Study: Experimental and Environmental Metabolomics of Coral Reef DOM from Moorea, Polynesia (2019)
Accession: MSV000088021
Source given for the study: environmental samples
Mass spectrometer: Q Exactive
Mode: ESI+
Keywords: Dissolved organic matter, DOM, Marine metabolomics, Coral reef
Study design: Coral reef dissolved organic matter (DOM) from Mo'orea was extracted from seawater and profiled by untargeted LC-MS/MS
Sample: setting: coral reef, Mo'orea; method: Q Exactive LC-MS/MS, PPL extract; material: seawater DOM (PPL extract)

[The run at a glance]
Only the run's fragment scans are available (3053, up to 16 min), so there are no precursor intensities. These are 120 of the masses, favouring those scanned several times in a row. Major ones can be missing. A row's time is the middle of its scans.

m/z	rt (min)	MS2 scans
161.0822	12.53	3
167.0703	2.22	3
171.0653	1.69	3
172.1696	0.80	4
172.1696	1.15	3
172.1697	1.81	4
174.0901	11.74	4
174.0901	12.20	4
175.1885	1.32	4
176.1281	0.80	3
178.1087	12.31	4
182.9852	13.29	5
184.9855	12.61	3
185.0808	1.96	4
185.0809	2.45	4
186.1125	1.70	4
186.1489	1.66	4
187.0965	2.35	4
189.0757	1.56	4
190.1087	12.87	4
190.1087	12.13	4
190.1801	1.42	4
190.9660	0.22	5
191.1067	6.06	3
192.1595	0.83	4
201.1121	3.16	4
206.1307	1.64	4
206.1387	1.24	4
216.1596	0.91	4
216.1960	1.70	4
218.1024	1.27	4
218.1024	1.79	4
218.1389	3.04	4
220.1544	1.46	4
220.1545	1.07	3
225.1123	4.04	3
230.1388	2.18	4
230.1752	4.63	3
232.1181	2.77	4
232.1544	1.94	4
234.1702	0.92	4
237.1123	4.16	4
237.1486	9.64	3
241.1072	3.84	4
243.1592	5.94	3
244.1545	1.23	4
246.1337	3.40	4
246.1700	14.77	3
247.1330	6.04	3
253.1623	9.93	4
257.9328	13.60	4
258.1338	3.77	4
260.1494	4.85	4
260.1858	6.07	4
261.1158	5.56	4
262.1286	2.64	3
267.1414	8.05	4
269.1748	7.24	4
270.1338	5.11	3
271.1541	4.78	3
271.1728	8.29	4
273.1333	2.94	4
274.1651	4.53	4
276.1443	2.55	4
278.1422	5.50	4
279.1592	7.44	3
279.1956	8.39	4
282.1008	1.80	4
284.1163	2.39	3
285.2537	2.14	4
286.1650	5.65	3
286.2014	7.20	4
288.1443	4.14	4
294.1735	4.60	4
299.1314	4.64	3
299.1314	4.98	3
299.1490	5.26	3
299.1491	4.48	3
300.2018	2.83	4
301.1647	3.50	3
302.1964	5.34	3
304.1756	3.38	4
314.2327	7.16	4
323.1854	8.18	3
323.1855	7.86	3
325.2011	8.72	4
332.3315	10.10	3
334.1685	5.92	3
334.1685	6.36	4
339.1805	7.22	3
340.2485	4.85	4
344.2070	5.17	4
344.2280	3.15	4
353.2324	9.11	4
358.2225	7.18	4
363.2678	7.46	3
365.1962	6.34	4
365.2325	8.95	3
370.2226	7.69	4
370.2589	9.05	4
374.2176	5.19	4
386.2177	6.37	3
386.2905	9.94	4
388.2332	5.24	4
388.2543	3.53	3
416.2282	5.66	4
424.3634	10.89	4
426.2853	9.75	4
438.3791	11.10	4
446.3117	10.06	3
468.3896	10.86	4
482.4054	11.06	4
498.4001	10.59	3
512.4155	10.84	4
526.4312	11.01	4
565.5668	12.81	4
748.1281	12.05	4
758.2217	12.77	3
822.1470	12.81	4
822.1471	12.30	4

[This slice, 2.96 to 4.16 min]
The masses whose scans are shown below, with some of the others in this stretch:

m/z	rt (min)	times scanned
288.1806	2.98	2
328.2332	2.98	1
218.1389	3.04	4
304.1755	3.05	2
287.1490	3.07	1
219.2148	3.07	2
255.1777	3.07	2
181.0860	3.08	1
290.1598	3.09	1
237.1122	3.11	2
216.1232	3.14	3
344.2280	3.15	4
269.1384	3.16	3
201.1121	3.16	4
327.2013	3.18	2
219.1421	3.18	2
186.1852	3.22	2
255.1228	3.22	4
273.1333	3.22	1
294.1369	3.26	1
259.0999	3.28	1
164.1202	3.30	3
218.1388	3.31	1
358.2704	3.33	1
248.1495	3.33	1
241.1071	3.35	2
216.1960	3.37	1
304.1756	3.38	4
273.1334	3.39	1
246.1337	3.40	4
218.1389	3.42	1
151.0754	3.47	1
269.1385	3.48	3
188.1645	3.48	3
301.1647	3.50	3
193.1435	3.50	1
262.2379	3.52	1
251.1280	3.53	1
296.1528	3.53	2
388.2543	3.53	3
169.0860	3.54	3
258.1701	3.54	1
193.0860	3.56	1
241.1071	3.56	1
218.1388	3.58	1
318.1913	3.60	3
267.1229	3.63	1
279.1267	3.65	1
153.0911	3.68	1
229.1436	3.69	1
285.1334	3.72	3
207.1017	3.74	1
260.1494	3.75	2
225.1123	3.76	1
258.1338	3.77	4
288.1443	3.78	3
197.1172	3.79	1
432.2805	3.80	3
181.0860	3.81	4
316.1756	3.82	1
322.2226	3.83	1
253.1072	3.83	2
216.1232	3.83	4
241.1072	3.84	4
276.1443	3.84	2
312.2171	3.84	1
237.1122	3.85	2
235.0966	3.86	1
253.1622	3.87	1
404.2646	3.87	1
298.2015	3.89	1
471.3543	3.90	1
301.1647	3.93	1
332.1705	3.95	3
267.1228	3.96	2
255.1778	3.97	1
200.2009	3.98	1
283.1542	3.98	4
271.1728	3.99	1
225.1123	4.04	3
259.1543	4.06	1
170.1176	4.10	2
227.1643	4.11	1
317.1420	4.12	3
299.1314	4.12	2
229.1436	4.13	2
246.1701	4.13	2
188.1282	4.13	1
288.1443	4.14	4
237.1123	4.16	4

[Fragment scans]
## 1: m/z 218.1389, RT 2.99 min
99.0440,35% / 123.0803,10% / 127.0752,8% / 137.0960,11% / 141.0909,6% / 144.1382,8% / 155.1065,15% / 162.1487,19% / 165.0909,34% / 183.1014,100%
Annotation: Composition C10H20NO4+; not identified further. Confidence 1.00.
Assigned peaks:
- 99.0440 C5H7O2+
- 127.0752 C7H11O2+
- 137.0960 C9H13O+
- 141.0909 C8H13O2+
- 155.1065 C9H15O2+
- 162.1487 C8H20NO2+
- 165.0909 C10H13O2+
- 183.1014 C10H15O3+

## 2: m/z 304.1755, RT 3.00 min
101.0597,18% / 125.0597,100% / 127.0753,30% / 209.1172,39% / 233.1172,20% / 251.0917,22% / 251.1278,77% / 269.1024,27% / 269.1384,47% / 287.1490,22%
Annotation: Likely formula C14H22O6 ([M+NH4]+, ion C14H26NO6+). Confidence 0.99.
Assigned peaks:
- 101.0597 C5H9O2+
- 125.0597 C7H9O2+
- 127.0753 C7H11O2+
- 209.1172 C12H17O3+
- 233.1172 C14H17O3+
- 251.1278 C14H19O4+
- 269.1384 C14H21O5+
- 287.1490 C14H23O6+

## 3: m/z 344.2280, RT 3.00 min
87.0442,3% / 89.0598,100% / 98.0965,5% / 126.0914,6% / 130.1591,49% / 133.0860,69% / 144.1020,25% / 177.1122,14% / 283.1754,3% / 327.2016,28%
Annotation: Composition C14H34NO8+; not identified further. Confidence 1.00. Likely class: Organooxygen compounds.
Assigned peaks:
- 89.0598 C4H9O2+
- 177.1122 C8H17O4+
- 327.2016 C14H31O8+

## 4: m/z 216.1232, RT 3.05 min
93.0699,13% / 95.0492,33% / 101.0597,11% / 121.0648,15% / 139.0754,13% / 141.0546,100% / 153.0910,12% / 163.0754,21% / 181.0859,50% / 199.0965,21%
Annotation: Likely formula C10H14O4 ([M+NH4]+, ion C10H18NO4+). Confidence 0.96.
Assigned peaks:
- 93.0699 C7H9+
- 95.0492 C6H7O+
- 101.0597 C5H9O2+
- 121.0648 C8H9O+
- 139.0754 C8H11O2+
- 141.0546 C7H9O3+
- 153.0910 C9H13O2+
- 163.0754 C10H11O2+
- 181.0859 C10H13O3+
- 199.0965 C10H15O4+

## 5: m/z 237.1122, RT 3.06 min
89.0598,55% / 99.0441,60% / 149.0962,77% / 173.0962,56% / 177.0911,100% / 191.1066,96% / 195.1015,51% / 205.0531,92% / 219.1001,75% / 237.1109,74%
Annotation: Composition C13H17O4+; not identified further. Confidence 1.00.
Assigned peaks:
- 89.0598 C4H9O2+
- 99.0441 C5H7O2+
- 173.0962 C12H13O+
- 177.0911 C11H13O2+
- 191.1066 C12H15O2+
- 195.1015 C11H15O3+
- 237.1109 C13H17O4+ precursor

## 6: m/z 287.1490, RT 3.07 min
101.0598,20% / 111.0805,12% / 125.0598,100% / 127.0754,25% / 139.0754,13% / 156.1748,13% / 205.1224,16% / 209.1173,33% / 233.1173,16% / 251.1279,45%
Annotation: Composition C14H23O6+; not identified further. Confidence 1.00.
Assigned peaks:
- 101.0598 C5H9O2+
- 111.0805 C7H11O+
- 125.0598 C7H9O2+
- 127.0754 C7H11O2+
- 139.0754 C8H11O2+
- 205.1224 C13H17O2+
- 209.1173 C12H17O3+
- 233.1173 C14H17O3+
- 251.1279 C14H19O4+

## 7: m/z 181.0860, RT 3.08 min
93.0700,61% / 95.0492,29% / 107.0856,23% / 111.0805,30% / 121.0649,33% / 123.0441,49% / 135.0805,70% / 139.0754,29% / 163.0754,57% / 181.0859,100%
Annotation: Composition C10H13O3+; not identified further. Confidence 1.00.
Assigned peaks:
- 93.0700 C7H9+
- 95.0492 C6H7O+
- 107.0856 C8H11+
- 111.0805 C7H11O+
- 121.0649 C8H9O+
- 123.0441 C7H7O2+
- 139.0754 C8H11O2+
- 163.0754 C10H11O2+
- 181.0859 C10H13O3+ precursor

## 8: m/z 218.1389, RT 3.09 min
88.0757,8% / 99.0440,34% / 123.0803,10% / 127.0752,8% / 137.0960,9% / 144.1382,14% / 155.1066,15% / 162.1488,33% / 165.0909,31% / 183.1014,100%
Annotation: Composition C10H20NO4+; not identified further. Confidence 1.00.
Assigned peaks:
- 99.0440 C5H7O2+
- 127.0752 C7H11O2+
- 137.0960 C9H13O+
- 155.1066 C9H15O2+
- 162.1488 C8H20NO2+
- 165.0909 C10H13O2+
- 183.1014 C10H15O3+

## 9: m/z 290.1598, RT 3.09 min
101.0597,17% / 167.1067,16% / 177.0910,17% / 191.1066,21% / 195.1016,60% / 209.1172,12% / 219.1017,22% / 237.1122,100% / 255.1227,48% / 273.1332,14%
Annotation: Likely formula C13H20O6 ([M+NH4]+, ion C13H24NO6+). Confidence 0.99.
Assigned peaks:
- 101.0597 C5H9O2+
- 167.1067 C10H15O2+
- 177.0910 C11H13O2+
- 191.1066 C12H15O2+
- 195.1016 C11H15O3+
- 209.1172 C12H17O3+
- 219.1017 C13H15O3+
- 237.1122 C13H17O4+
- 255.1227 C13H19O5+
- 273.1332 C13H21O6+

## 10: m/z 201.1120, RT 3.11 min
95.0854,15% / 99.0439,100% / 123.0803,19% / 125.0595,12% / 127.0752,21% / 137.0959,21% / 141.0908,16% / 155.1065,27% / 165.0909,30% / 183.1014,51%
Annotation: Composition C10H17O4+; not identified further. Confidence 1.00.
Assigned peaks:
- 95.0854 C7H11+
- 99.0439 C5H7O2+
- 125.0595 C7H9O2+
- 127.0752 C7H11O2+
- 137.0959 C9H13O+
- 141.0908 C8H13O2+
- 155.1065 C9H15O2+
- 165.0909 C10H13O2+
- 183.1014 C10H15O3+

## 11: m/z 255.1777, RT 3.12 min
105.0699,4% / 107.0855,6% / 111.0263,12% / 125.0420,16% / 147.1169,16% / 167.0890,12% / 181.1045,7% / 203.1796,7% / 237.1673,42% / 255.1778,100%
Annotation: Tentative composition C15H27OS+. Confidence 0.84.
Assigned peaks:
- 105.0699 C8H9+
- 107.0855 C8H11+
- 111.0263 C6H7S+
- 125.0420 C7H9S+
- 147.1169 C11H15+
- 167.0890 C10H15S+
- 181.1045 C11H17S+
- 203.1796 C15H23+
- 237.1673 C15H25S+
- 255.1778 C15H27OS+ precursor

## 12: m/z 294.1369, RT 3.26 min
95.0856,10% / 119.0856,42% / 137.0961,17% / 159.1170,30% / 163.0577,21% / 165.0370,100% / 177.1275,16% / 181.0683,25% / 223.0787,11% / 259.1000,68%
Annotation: Likely formula C12H20O5S ([M+NH4]+, ion C12H24NO5S+). Confidence 0.97.
Assigned peaks:
- 95.0856 C7H11+
- 119.0856 C9H11+
- 137.0961 C9H13O+
- 159.1170 C12H15+
- 163.0577 C10H11S+
- 165.0370 C9H9OS+
- 181.0683 C10H13OS+
- 223.0787 C12H15O2S+
- 259.1000 C12H19O4S+

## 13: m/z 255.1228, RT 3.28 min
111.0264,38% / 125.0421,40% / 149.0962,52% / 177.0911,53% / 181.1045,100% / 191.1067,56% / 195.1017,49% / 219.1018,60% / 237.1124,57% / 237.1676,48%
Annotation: Likely formula C13H18O5 ([M+H]+, ion C13H19O5+). Confidence 0.83.
Possible structures for C13H18O5 [M+H]+ (probability):
- CC1CCC2CC(=O)OC3OC4CCC1C23OO4, p=9%
- CC12CCC3CCCC4CC(=O)OC(O1)C34OO2, p=8%
- O=C(O)CC1CCC2OCC34CCC2(CC3O4)O1, p=5%
- not listed, p=78%
Assigned peaks:
- 177.0911 C11H13O2+
- 191.1067 C12H15O2+
- 195.1017 C11H15O3+
- 219.1018 C13H15O3+
- 237.1124 C13H17O4+

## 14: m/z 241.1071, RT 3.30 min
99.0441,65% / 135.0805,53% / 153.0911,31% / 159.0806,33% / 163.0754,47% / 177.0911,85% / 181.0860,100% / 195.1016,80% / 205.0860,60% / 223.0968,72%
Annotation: Likely formula C12H16O5 ([M+H]+, ion C12H17O5+). This scan alone may not settle the call. Confidence 0.76.
Assigned peaks:
- 99.0441 C5H7O2+
- 153.0911 C9H13O2+
- 159.0806 C11H11O+
- 163.0754 C10H11O2+
- 177.0911 C11H13O2+
- 181.0860 C10H13O3+
- 195.1016 C11H15O3+
- 205.0860 C12H13O3+
- 223.0968 C12H15O4+

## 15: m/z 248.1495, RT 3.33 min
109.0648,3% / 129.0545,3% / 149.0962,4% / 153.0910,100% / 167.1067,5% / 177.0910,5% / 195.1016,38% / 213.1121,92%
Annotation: Composition C11H22NO5+; not identified further. Confidence 1.00.
Assigned peaks:
- 153.0910 C9H13O2+
- 167.1067 C10H15O2+
- 177.0910 C11H13O2+
- 195.1016 C11H15O3+
- 213.1121 C11H17O4+

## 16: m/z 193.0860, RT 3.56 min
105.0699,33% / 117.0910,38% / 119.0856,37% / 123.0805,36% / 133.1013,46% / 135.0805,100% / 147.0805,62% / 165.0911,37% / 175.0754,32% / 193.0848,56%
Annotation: Composition C11H13O3+; not identified further. Confidence 1.00.
Assigned peaks:
- 105.0699 C8H9+
- 119.0856 C9H11+
- 147.0805 C10H11O+
- 165.0911 C10H13O2+
- 175.0754 C11H11O2+
- 193.0848 C11H13O3+ precursor

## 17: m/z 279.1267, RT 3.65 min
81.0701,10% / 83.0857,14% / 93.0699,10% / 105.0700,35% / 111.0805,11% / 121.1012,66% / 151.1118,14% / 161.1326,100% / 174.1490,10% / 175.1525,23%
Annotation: Low-mass fragments fit 161.1326 C12H17+, 151.1118 C10H15O+, 111.0805 C7H11O+, 105.0700 C8H9+, 93.0699 C7H9+, 83.0857 C6H11+, 81.0701 C6H9+. Formula: undetermined. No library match.

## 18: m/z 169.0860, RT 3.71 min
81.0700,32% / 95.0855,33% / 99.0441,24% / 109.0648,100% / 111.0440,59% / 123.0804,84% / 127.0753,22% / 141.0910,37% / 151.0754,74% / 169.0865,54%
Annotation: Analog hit: 3,4-dihydroxyphenylglycol | OCC(O)c1ccc(O)c(O)c1 | [M+H-H2O]+ | delta +16.0313 | +CH4. Ion formula C9H13O3+. The scaffold is a hypothesis.
Assigned peaks:
- 81.0700 C6H9+
- 95.0855 C7H11+
- 109.0648 C7H9O+
- 111.0440 C6H7O2+
- 127.0753 C7H11O2+
- 141.0910 C8H13O2+
- 151.0754 C9H11O2+
- 169.0865 C9H13O3+ precursor

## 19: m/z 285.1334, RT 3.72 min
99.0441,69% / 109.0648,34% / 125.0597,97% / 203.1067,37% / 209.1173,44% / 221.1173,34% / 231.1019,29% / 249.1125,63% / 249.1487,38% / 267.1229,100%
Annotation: Composition C14H21O6+; not identified further. Confidence 0.99.
Assigned peaks:
- 99.0441 C5H7O2+
- 109.0648 C7H9O+
- 125.0597 C7H9O2+
- 203.1067 C13H15O2+
- 209.1173 C12H17O3+
- 221.1173 C13H17O3+
- 231.1019 C14H15O3+
- 249.1125 C14H17O4+
- 267.1229 C14H19O5+

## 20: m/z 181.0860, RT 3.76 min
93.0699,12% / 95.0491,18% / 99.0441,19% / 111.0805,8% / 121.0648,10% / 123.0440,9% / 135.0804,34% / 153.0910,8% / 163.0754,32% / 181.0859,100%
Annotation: Level 3: related to the [M+H-H2O]+ ion of 3,4-dihydroxyphenylglycol, OCC(O)c1ccc(O)c(O)c1, with +C2H4 (+28.0313 Da). Ion formula C10H13O3+. The formula is firmer than the structure.
Assigned peaks:
- 93.0699 C7H9+
- 95.0491 C6H7O+
- 111.0805 C7H11O+
- 121.0648 C8H9O+
- 123.0440 C7H7O2+
- 153.0910 C9H13O2+
- 163.0754 C10H11O2+
- 181.0859 C10H13O3+ precursor

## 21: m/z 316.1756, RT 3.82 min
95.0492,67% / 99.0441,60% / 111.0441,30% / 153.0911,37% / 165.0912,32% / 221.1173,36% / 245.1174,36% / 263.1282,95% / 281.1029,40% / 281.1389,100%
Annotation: Likely formula C15H22O6 ([M+NH4]+, ion C15H26NO6+). Confidence 0.95.
Assigned peaks:
- 95.0492 C6H7O+
- 99.0441 C5H7O2+
- 111.0441 C6H7O2+
- 153.0911 C9H13O2+
- 165.0912 C10H13O2+
- 221.1173 C13H17O3+
- 245.1174 C15H17O3+
- 263.1282 C15H19O4+
- 281.1389 C15H21O5+

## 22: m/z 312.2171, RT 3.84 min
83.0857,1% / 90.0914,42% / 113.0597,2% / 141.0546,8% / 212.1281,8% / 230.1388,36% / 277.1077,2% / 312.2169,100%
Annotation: Composition C17H30NO4+; not identified further. Confidence 0.96.
Assigned peaks:
- 90.0914 C4H12NO+
- 113.0597 C6H9O2+
- 141.0546 C7H9O3+
- 212.1281 C11H18NO3+
- 230.1388 C11H20NO4+
- 312.2169 C17H30NO4+ precursor

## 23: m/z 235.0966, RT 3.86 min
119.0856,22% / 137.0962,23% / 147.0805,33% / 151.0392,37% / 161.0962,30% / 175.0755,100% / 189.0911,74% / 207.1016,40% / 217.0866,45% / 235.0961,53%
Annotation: Losses from the precursor: H2O to 217.0866, CO to 207.1016, CH2O2 to 189.0911, C2H4O2 to 175.0755. Low-mass fragments fit 137.0962 C9H13O+, 119.0856 C9H11+. Formula: undetermined. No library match.

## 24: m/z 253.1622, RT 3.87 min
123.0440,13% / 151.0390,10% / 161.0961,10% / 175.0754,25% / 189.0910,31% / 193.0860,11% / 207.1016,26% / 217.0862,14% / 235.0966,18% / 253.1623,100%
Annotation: Formula: undetermined. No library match.

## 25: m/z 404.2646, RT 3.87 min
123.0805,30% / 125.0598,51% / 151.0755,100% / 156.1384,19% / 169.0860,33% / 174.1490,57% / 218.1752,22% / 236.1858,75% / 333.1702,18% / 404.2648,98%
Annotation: Tentative composition C20H38NO7+. Confidence 0.81.
Assigned peaks:
- 125.0598 C7H9O2+
- 151.0755 C9H11O2+
- 156.1384 C9H18NO+
- 169.0860 C9H13O3+
- 174.1490 C9H20NO2+
- 218.1752 C11H24NO3+
- 236.1858 C11H26NO4+
- 404.2648 C20H38NO7+ precursor

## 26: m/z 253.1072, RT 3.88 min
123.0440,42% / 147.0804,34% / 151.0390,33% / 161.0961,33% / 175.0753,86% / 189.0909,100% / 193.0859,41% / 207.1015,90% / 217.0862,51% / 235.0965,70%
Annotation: Composition C13H17O5+; not identified further. Confidence 0.99.
Assigned peaks:
- 123.0440 C7H7O2+
- 147.0804 C10H11O+
- 151.0390 C8H7O3+
- 161.0961 C11H13O+
- 175.0753 C11H11O2+
- 189.0909 C12H13O2+
- 193.0859 C11H13O3+
- 207.1015 C12H15O3+
- 217.0862 C13H13O3+
- 235.0965 C13H15O4+

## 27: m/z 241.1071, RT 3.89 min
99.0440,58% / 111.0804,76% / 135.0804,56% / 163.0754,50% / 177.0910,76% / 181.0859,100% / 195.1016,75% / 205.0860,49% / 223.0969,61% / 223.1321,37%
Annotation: Composition C12H17O5+; not identified further. Confidence 1.00.
Assigned peaks:
- 99.0440 C5H7O2+
- 111.0804 C7H11O+
- 163.0754 C10H11O2+
- 177.0910 C11H13O2+
- 181.0859 C10H13O3+
- 195.1016 C11H15O3+
- 205.0860 C12H13O3+
- 223.0969 C12H15O4+

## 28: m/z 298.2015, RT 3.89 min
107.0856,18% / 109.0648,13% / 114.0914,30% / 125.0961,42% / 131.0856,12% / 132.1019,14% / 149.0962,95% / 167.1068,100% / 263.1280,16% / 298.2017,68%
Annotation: Composition C16H28NO4+; not identified further. Confidence 0.96.
Assigned peaks:
- 107.0856 C8H11+
- 109.0648 C7H9O+
- 114.0914 C6H12NO+
- 125.0961 C8H13O+
- 131.0856 C10H11+
- 132.1019 C6H14NO2+
- 167.1068 C10H15O2+
- 298.2017 C16H28NO4+ precursor

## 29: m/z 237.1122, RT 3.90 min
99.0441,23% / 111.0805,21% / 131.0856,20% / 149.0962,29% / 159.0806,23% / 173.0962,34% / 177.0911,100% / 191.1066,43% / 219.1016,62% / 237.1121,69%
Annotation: Composition C13H17O4+; not identified further. Confidence 1.00.
Assigned peaks:
- 99.0441 C5H7O2+
- 111.0805 C7H11O+
- 131.0856 C10H11+
- 159.0806 C11H11O+
- 173.0962 C12H13O+
- 177.0911 C11H13O2+
- 191.1066 C12H15O2+
- 219.1016 C13H15O3+
- 237.1121 C13H17O4+ precursor

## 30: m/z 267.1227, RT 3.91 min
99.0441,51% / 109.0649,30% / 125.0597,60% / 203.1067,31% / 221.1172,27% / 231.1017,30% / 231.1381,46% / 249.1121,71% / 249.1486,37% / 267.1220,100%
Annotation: Composition C14H19O5+; not identified further. Confidence 0.99.
Assigned peaks:
- 99.0441 C5H7O2+
- 109.0649 C7H9O+
- 125.0597 C7H9O2+
- 203.1067 C13H15O2+
- 221.1172 C13H17O3+
- 231.1017 C14H15O3+
- 249.1121 C14H17O4+
- 267.1220 C14H19O5+ precursor

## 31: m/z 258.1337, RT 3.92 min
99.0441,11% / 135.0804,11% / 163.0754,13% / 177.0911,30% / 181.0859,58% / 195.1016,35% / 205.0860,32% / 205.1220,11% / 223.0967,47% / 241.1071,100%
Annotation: Composition C12H20NO5+; not identified further. Confidence 1.00.
Assigned peaks:
- 99.0441 C5H7O2+
- 163.0754 C10H11O2+
- 177.0911 C11H13O2+
- 181.0859 C10H13O3+
- 195.1016 C11H15O3+
- 205.0860 C12H13O3+
- 223.0967 C12H15O4+
- 241.1071 C12H17O5+

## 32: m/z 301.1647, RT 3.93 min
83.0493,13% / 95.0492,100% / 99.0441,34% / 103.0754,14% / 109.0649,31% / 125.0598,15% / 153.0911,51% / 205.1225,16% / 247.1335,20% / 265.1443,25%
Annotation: Likely formula C15H24O6 ([M+H]+, ion C15H25O6+). Confidence 0.85.
Assigned peaks:
- 83.0493 C5H7O+
- 95.0492 C6H7O+
- 99.0441 C5H7O2+
- 103.0754 C5H11O2+
- 109.0649 C7H9O+
- 125.0598 C7H9O2+
- 153.0911 C9H13O2+
- 205.1225 C13H17O2+
- 247.1335 C15H19O3+
- 265.1443 C15H21O4+

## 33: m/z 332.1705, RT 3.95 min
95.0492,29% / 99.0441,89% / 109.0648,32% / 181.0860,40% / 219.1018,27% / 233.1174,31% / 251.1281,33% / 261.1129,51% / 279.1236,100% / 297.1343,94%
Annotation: Composition C15H26NO7+; not identified further. Confidence 1.00.
Assigned peaks:
- 95.0492 C6H7O+
- 99.0441 C5H7O2+
- 109.0648 C7H9O+
- 181.0860 C10H13O3+
- 219.1018 C13H15O3+
- 233.1174 C14H17O3+
- 251.1281 C14H19O4+
- 261.1129 C15H17O4+
- 279.1236 C15H19O5+
- 297.1343 C15H21O6+

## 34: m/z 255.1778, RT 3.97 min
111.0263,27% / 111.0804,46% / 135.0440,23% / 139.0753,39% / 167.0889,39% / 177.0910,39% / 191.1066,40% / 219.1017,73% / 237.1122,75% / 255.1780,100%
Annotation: Low-mass fragments fit 111.0804 C7H11O+. Formula: undetermined. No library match.

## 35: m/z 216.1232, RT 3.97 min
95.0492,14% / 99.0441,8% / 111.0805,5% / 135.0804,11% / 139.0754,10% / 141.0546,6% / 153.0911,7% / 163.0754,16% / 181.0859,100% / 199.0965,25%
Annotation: Likely formula C10H14O4 ([M+NH4]+, ion C10H18NO4+). Confidence 0.97.
Assigned peaks:
- 95.0492 C6H7O+
- 99.0441 C5H7O2+
- 111.0805 C7H11O+
- 139.0754 C8H11O2+
- 141.0546 C7H9O3+
- 153.0911 C9H13O2+
- 163.0754 C10H11O2+
- 181.0859 C10H13O3+
- 199.0965 C10H15O4+

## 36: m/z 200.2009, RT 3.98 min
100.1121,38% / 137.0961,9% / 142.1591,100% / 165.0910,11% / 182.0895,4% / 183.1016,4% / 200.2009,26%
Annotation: Likely formula C12H25NO ([M+H]+, ion C12H26NO+). Confidence 0.98.
Possible structures for C12H25NO [M+H]+ (probability):
- 4-(dibutylamino)butan-2-one, CCCCN(CCCC)CCC(C)=O, p=11%
- not listed, p=89%
Assigned peaks:
- 100.1121 C6H14N+
- 142.1591 C9H20N+
- 200.2009 C12H26NO+ precursor

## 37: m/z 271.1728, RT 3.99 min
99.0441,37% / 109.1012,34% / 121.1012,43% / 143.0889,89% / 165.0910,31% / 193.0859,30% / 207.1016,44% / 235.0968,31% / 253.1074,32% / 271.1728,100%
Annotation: Low-mass fragments fit 109.1012 C8H13+, 99.0441 C5H7O2+. Formula: undetermined. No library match.

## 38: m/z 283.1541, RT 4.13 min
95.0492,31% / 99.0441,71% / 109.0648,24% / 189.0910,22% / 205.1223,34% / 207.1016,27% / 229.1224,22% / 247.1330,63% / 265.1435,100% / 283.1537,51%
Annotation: Composition C15H23O5+; not identified further. Confidence 1.00.
Assigned peaks:
- 95.0492 C6H7O+
- 99.0441 C5H7O2+
- 109.0648 C7H9O+
- 189.0910 C12H13O2+
- 205.1223 C13H17O2+
- 207.1016 C12H15O3+
- 229.1224 C15H17O2+
- 247.1330 C15H19O3+
- 265.1435 C15H21O4+
- 283.1537 C15H23O5+ precursor

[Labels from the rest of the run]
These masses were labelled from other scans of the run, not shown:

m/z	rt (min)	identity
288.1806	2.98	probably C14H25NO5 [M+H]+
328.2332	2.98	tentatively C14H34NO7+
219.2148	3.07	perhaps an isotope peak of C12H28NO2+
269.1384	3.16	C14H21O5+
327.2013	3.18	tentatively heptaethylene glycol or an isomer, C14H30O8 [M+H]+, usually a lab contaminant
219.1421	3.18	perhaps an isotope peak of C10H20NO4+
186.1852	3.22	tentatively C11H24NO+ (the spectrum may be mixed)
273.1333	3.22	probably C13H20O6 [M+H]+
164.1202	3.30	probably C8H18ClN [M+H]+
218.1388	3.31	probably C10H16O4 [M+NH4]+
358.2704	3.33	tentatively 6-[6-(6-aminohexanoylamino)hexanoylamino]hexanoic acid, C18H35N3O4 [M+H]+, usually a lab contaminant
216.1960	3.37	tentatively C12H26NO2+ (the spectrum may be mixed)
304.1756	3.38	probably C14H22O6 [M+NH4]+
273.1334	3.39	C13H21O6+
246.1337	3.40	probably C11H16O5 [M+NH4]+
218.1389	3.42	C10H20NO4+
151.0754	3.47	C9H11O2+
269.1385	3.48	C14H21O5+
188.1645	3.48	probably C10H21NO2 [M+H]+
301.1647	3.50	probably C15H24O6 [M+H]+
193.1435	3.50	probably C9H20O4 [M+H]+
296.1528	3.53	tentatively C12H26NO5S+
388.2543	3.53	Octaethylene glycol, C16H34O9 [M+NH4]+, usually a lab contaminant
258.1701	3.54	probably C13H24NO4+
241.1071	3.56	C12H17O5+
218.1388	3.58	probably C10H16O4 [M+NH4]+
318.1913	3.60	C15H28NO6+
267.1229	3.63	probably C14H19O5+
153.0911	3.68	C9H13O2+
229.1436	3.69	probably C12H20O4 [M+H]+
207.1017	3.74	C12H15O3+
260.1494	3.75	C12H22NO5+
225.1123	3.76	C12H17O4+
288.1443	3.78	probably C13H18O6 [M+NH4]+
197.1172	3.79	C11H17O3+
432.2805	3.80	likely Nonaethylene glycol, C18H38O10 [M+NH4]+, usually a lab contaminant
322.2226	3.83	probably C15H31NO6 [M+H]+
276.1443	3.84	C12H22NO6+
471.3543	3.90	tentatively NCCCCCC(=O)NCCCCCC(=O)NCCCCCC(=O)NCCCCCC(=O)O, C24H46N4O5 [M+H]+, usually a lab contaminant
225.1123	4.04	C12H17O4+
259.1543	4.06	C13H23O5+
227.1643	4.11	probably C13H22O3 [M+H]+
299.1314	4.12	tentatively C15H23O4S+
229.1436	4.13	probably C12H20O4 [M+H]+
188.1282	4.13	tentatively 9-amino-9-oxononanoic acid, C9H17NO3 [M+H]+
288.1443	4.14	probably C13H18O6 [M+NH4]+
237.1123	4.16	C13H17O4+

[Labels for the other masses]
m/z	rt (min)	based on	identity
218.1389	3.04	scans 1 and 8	C10H20NO4+
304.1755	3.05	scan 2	probably C14H22O6 [M+NH4]+
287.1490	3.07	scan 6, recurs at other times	C14H23O6+ (perhaps background, or a peak's tail)
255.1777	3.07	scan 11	tentatively C15H27OS+
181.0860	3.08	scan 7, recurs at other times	C10H13O3+ (perhaps background, or a peak's tail)
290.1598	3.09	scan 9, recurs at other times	probably C13H20O6 [M+NH4]+ (perhaps background, or a peak's tail)
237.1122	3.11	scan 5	C13H17O4+
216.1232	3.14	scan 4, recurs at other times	probably C10H14O4 [M+NH4]+ (perhaps background, or a peak's tail)
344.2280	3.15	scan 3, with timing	probably [M+NH4]+ of the molecule that gives 327.2013 (tentatively heptaethylene glycol or an isomer), usually a lab contaminant
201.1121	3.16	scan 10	C10H17O4+
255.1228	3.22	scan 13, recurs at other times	probably C13H18O5 [M+H]+ (perhaps background, or a peak's tail)
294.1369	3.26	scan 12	probably C12H20O5S [M+NH4]+
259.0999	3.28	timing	probably [M+H-H2O]+ of the molecule that gives 294.1369 (C12H20O5S)
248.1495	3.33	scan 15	C11H22NO5+
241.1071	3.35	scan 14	probably C12H16O5 [M+H]+
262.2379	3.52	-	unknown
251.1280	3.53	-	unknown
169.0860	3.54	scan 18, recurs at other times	C9H13O3+ (perhaps background, or a peak's tail)
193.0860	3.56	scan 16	C11H13O3+
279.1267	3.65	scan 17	unknown
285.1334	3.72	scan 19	C14H21O6+
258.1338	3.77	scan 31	C12H20NO5+
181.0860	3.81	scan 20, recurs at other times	C10H13O3+ (perhaps background, or a peak's tail)
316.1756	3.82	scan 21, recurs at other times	probably C15H22O6 [M+NH4]+ (perhaps background, or a peak's tail)
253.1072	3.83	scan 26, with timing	probably [M+H-H2O]+ of the molecule that gives 288.1443 (C13H18O6)
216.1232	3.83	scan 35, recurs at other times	probably C10H14O4 [M+NH4]+ (perhaps background, or a peak's tail)
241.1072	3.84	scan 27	C12H17O5+
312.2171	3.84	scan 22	C17H30NO4+
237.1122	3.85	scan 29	C13H17O4+
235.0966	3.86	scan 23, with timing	probably [M+H-2H2O]+ of the molecule that gives 288.1443 (C13H18O6)
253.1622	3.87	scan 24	unknown
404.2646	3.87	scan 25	tentatively C20H38NO7+
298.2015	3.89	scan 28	C16H28NO4+
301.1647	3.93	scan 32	probably C15H24O6 [M+H]+
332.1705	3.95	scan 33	C15H26NO7+
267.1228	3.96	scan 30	C14H19O5+
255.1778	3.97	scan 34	unknown
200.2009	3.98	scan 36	probably C12H25NO [M+H]+
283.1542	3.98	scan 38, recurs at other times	C15H23O5+ (perhaps background, or a peak's tail)
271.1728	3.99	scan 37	unknown
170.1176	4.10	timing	probably [M+H-H2O]+ of the molecule that gives 188.1282 (tentatively 9-amino-9-oxononanoic acid)
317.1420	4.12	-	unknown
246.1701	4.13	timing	probably [M+NH4]+ of the molecule that gives 229.1436 (C12H20O4)

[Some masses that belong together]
- At 3.18 min, 2 masses probably come from one molecule, tentatively heptaethylene glycol or an isomer (C14H30O8), usually a lab contaminant: 327.2013 [M+H]+ and 344.2280 [M+NH4]+.
- At 3.26 min, 2 masses probably come from one molecule, C12H20O5S: 294.1369 [M+NH4]+ and 259.0999 [M+H-H2O]+.
- At 3.78 min, 3 masses probably come from one molecule, C13H18O6: 288.1443 [M+NH4]+, 253.1072 [M+H-H2O]+ and 235.0966 [M+H-2H2O]+.
- At 4.13 min, 2 masses probably come from one molecule, C12H20O4: 229.1436 [M+H]+ and 246.1701 [M+NH4]+.
- At 4.13 min, 2 masses probably come from one molecule, tentatively 9-amino-9-oxononanoic acid (C9H17NO3): 188.1282 [M+H]+ and 170.1176 [M+H-H2O]+.